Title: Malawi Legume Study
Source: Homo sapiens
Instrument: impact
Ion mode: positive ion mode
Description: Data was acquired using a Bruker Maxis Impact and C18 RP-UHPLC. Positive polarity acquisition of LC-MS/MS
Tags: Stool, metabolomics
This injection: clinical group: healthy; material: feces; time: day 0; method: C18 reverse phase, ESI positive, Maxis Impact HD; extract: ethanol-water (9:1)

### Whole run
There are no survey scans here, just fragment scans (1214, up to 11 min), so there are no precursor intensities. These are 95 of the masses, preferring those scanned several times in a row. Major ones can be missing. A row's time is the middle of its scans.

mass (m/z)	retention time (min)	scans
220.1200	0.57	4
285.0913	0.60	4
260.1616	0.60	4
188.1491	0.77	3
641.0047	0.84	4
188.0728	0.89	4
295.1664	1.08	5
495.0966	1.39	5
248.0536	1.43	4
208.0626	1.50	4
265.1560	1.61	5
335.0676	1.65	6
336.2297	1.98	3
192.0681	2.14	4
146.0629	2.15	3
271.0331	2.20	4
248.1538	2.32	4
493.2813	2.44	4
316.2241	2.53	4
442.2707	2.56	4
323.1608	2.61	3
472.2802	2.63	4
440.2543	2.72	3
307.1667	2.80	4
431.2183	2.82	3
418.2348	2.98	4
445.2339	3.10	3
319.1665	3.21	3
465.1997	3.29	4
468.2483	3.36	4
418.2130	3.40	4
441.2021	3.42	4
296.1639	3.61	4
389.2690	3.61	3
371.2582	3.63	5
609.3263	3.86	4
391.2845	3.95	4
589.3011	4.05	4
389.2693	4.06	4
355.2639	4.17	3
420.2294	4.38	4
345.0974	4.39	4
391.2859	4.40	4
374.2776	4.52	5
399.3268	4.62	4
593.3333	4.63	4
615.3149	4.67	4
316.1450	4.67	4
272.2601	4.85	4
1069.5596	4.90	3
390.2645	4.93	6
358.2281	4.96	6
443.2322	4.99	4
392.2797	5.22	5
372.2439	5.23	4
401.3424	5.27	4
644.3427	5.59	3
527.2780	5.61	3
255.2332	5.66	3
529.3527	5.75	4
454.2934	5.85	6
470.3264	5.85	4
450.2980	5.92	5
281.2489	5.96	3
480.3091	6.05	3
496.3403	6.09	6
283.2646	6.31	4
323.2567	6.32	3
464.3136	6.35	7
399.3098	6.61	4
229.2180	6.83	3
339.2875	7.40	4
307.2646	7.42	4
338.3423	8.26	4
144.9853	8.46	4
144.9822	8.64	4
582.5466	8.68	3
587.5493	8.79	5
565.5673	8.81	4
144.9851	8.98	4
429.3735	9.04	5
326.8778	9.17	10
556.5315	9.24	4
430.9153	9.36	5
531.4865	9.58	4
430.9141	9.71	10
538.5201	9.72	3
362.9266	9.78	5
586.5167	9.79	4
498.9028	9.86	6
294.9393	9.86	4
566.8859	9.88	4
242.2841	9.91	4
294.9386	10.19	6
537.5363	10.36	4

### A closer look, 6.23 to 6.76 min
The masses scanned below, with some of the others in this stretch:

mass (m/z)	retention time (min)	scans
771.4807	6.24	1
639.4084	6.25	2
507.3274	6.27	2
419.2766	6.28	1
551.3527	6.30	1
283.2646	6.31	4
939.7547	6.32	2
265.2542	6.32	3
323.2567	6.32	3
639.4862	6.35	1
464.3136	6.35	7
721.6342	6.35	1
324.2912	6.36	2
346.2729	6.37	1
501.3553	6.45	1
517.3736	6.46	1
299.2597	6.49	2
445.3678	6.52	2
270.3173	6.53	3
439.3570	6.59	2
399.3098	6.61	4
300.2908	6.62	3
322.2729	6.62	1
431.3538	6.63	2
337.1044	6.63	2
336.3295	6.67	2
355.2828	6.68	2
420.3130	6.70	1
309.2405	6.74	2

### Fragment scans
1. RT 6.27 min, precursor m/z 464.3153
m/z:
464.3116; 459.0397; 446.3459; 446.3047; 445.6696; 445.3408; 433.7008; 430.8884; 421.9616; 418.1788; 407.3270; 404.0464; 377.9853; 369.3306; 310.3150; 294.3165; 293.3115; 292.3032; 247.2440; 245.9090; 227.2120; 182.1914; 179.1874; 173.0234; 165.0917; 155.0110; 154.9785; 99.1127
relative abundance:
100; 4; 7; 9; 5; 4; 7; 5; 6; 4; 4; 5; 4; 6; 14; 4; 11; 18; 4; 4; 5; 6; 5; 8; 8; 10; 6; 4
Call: Ion formula C23H47NO6P+; adduct and structure open. A better scan would help confirm this.

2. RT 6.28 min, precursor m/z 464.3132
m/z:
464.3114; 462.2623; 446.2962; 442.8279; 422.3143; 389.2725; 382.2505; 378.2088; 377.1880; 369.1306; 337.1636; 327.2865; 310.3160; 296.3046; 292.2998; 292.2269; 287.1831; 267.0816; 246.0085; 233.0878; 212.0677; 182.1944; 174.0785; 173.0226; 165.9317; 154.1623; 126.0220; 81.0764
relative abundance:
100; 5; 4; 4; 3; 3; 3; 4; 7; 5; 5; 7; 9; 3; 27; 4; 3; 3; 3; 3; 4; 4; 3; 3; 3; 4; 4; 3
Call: Ion formula C23H47NO6P+; adduct and structure open. A better scan would help confirm this.

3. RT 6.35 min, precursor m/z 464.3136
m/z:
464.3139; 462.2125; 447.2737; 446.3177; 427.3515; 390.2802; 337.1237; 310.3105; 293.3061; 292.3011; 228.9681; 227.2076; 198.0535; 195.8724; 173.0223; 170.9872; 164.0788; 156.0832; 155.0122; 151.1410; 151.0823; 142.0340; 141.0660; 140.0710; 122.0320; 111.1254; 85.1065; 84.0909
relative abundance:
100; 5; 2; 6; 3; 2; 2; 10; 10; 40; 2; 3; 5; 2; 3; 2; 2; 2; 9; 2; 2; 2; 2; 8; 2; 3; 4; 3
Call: Tentative composition C23H47NO6P+.
Assigned peaks:
- 464.3139 = precursor
- 390.2802 = C20H41NO4P+ (C3H6O2 lost)
- 310.3105 = C20H40NO+
- 292.3011 = C20H38N+
- 140.0710 = C7H10NO2+

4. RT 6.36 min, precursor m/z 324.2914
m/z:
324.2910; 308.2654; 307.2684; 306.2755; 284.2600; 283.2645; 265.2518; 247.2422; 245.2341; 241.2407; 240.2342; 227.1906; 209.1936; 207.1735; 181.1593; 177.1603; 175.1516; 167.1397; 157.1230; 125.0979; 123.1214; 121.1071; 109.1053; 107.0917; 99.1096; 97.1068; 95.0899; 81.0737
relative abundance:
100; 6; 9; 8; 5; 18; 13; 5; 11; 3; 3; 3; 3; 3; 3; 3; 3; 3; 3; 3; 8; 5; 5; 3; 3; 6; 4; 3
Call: Tentative composition C20H38NO2+.

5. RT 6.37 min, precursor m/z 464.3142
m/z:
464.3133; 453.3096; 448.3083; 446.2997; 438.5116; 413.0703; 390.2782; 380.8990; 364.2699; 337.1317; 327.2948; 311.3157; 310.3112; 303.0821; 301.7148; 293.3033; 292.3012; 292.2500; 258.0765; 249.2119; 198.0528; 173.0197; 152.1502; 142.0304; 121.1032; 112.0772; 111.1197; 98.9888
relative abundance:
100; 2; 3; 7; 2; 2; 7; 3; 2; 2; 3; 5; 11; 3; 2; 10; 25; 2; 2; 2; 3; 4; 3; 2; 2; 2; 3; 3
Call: Tentatively the lipid LPE O-18:2 (C23H46NO6P, [M+H]+).
Assigned peaks:
- 464.3133 = precursor
- 446.2997 = C23H45NO5P+ (H2O lost)
- 390.2782 = C20H41NO4P+ (C3H6O2 lost)
- 310.3112 = C20H40NO+
- 292.3012 = C20H38N+
- 198.0528 = C5H13NO5P+
- 173.0197 = C3H10O6P+

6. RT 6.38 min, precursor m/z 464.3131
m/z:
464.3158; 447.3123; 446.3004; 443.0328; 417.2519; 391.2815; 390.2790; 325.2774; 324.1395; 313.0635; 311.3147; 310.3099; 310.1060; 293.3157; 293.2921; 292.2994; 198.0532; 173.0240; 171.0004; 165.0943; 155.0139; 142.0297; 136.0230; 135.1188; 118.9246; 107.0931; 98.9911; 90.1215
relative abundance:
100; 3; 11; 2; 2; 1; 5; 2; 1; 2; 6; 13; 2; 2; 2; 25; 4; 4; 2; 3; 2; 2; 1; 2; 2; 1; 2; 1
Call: Tentatively the lipid LPE O-18:2 (C23H46NO6P, [M+H]+).
Assigned peaks:
- 464.3158 = precursor
- 446.3004 = C23H45NO5P+ (H2O lost)
- 390.2790 = C20H41NO4P+ (C3H6O2 lost)
- 310.3099 = C20H40NO+
- 292.2994 = C20H38N+
- 198.0532 = C5H13NO5P+

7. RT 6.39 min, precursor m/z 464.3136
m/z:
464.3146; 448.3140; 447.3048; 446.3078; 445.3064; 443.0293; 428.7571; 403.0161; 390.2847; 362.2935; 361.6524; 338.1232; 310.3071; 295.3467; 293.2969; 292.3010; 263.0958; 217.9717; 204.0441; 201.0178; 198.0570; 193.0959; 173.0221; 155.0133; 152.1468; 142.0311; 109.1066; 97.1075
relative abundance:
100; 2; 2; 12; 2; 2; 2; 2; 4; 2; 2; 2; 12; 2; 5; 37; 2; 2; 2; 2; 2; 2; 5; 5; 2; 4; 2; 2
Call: Tentatively the lipid LPE O-18:2 (C23H46NO6P, [M+H]+).
Assigned peaks:
- 464.3146 = precursor
- 292.3010 = C20H38N+

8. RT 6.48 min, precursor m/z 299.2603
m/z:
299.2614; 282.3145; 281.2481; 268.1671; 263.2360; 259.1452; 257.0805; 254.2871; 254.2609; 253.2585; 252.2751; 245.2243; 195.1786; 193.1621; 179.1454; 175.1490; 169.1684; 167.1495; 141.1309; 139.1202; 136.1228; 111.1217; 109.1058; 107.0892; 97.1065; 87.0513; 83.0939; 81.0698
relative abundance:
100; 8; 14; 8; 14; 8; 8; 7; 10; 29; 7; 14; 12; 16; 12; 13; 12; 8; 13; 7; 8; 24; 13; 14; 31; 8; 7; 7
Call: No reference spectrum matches. No formula scored well. Losses from the precursor: H2O to 281.2481. Low-mass fragments fit 81.0698 C6H9+.

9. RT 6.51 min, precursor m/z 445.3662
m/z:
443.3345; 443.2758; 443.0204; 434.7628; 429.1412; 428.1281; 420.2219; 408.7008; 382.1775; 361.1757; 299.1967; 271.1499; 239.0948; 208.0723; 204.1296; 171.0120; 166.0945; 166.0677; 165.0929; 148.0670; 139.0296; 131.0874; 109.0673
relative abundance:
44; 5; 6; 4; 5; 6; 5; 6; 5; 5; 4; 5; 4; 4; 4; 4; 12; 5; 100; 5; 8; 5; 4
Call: Ion formula C29H49O3+; adduct and structure open. A better scan would help confirm this. Some main peaks are unassigned, so the spectrum may be mixed.

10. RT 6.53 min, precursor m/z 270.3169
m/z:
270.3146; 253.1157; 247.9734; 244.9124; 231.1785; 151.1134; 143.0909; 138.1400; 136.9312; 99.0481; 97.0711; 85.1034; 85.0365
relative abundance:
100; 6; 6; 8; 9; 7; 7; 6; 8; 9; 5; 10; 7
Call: Tentative composition C18H40N+. A better scan would help confirm this.

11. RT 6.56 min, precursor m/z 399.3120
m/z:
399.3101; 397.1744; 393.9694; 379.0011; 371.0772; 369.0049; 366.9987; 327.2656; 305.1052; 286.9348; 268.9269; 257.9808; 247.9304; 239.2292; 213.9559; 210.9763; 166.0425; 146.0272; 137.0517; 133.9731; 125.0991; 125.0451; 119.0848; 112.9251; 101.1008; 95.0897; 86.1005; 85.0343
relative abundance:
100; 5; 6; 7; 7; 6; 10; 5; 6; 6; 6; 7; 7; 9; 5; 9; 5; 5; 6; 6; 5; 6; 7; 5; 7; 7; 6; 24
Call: Tentative composition C21H44NaO5+. Another ion of the same compound would help confirm this.

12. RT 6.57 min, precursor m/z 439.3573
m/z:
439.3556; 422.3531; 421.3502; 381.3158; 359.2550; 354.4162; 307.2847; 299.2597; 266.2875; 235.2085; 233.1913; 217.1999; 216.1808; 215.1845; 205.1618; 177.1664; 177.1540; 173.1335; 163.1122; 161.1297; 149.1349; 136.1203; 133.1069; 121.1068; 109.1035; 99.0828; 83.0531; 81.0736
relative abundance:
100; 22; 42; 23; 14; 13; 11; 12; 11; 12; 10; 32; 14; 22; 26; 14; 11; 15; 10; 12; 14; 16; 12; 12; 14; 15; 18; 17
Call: Ion formula C30H47O2+; adduct and structure open. Some main peaks are unassigned, so the spectrum may be mixed.

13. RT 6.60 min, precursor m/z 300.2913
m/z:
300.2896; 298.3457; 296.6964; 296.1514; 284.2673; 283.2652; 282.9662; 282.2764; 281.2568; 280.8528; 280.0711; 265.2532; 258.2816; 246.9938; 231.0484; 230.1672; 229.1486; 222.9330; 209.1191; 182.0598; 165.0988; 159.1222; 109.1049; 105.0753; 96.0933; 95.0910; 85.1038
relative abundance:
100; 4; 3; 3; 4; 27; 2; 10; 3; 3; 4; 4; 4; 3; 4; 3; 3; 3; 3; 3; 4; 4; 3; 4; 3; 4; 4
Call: Ion formula C18H38NO2+; adduct and structure open.

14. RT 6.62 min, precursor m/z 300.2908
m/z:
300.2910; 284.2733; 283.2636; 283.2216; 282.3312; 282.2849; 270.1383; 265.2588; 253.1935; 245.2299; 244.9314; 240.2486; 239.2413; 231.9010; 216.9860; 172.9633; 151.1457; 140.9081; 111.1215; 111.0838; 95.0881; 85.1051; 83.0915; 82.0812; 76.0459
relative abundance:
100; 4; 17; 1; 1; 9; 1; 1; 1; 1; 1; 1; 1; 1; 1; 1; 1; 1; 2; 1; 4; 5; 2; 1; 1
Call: Ion formula C18H38NO2+; adduct and structure open.

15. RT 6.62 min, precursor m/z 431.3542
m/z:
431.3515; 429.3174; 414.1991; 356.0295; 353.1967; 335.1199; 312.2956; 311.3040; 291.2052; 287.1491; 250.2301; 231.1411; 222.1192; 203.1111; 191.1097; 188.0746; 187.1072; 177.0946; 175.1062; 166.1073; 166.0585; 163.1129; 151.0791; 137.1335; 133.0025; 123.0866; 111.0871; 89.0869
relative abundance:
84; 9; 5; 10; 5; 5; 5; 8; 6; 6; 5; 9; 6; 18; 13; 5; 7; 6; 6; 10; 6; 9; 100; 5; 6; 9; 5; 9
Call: Tentative composition C28H47O3+. A better scan would help confirm this. Some main peaks are unassigned, so the spectrum may be mixed.

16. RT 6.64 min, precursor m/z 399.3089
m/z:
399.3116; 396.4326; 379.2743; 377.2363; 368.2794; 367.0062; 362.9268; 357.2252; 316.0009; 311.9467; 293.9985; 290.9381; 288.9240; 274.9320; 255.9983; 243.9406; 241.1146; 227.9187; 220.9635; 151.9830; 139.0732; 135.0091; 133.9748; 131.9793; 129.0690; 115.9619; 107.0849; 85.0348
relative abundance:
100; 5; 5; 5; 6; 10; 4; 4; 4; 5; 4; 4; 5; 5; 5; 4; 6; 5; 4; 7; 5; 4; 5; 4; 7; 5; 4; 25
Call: Tentative composition C21H44NaO5+. Another ion of the same compound would help confirm this.

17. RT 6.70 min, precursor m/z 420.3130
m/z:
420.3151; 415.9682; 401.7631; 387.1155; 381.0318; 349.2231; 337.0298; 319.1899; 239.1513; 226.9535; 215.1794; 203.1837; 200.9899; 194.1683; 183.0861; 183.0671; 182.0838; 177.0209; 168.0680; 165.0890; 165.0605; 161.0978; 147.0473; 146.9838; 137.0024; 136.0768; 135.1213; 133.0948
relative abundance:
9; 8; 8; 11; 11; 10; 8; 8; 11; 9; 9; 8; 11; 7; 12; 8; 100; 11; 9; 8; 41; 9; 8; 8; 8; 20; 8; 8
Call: Tentative composition C25H42NO4+. Some main peaks are unassigned, so the spectrum may be mixed.

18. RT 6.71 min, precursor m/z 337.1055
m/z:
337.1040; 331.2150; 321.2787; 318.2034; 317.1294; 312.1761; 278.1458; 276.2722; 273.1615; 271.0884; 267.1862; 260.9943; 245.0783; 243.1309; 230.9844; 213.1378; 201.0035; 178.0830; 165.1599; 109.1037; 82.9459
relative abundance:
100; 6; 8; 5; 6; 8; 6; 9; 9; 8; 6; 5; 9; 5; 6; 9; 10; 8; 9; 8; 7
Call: Ion formula C18H18NaO5+; adduct and structure open. Another ion of the same compound would help confirm this.

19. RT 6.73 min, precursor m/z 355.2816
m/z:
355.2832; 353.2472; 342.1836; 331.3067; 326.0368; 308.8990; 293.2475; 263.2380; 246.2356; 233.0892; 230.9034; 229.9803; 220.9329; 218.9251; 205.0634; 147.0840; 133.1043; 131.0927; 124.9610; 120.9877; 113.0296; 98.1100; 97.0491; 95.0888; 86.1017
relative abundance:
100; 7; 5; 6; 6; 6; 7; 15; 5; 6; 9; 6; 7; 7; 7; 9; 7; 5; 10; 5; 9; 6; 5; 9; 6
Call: Tentative composition C21H39O4+. A better scan would help confirm this.

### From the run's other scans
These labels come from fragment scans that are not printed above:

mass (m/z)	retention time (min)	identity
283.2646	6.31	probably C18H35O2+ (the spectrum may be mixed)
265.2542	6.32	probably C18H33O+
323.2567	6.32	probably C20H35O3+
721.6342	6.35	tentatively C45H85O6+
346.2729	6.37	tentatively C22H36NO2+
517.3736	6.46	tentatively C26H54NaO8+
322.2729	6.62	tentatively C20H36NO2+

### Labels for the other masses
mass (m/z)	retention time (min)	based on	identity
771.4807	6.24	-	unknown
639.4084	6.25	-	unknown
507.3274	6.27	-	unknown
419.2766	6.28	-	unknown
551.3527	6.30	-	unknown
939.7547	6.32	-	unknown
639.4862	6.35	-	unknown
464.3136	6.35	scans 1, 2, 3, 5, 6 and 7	tentatively LPE O-18:2, C23H46NO6P [M+H]+
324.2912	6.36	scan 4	tentatively C20H38NO2+
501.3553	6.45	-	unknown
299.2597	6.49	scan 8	unknown
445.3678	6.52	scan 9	probably C29H49O3+ (the spectrum may be mixed)
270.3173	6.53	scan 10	tentatively C18H40N+
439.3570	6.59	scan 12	probably C30H47O2+ (the spectrum may be mixed)
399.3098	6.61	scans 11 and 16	tentatively C21H44NaO5+
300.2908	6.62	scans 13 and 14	probably C18H38NO2+
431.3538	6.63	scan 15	tentatively C28H47O3+ (the spectrum may be mixed)
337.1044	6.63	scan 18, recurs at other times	probably C18H18NaO5+ (perhaps background, or a peak's tail)
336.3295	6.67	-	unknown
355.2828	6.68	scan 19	tentatively C21H39O4+
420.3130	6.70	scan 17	tentatively C25H42NO4+ (the spectrum may be mixed)
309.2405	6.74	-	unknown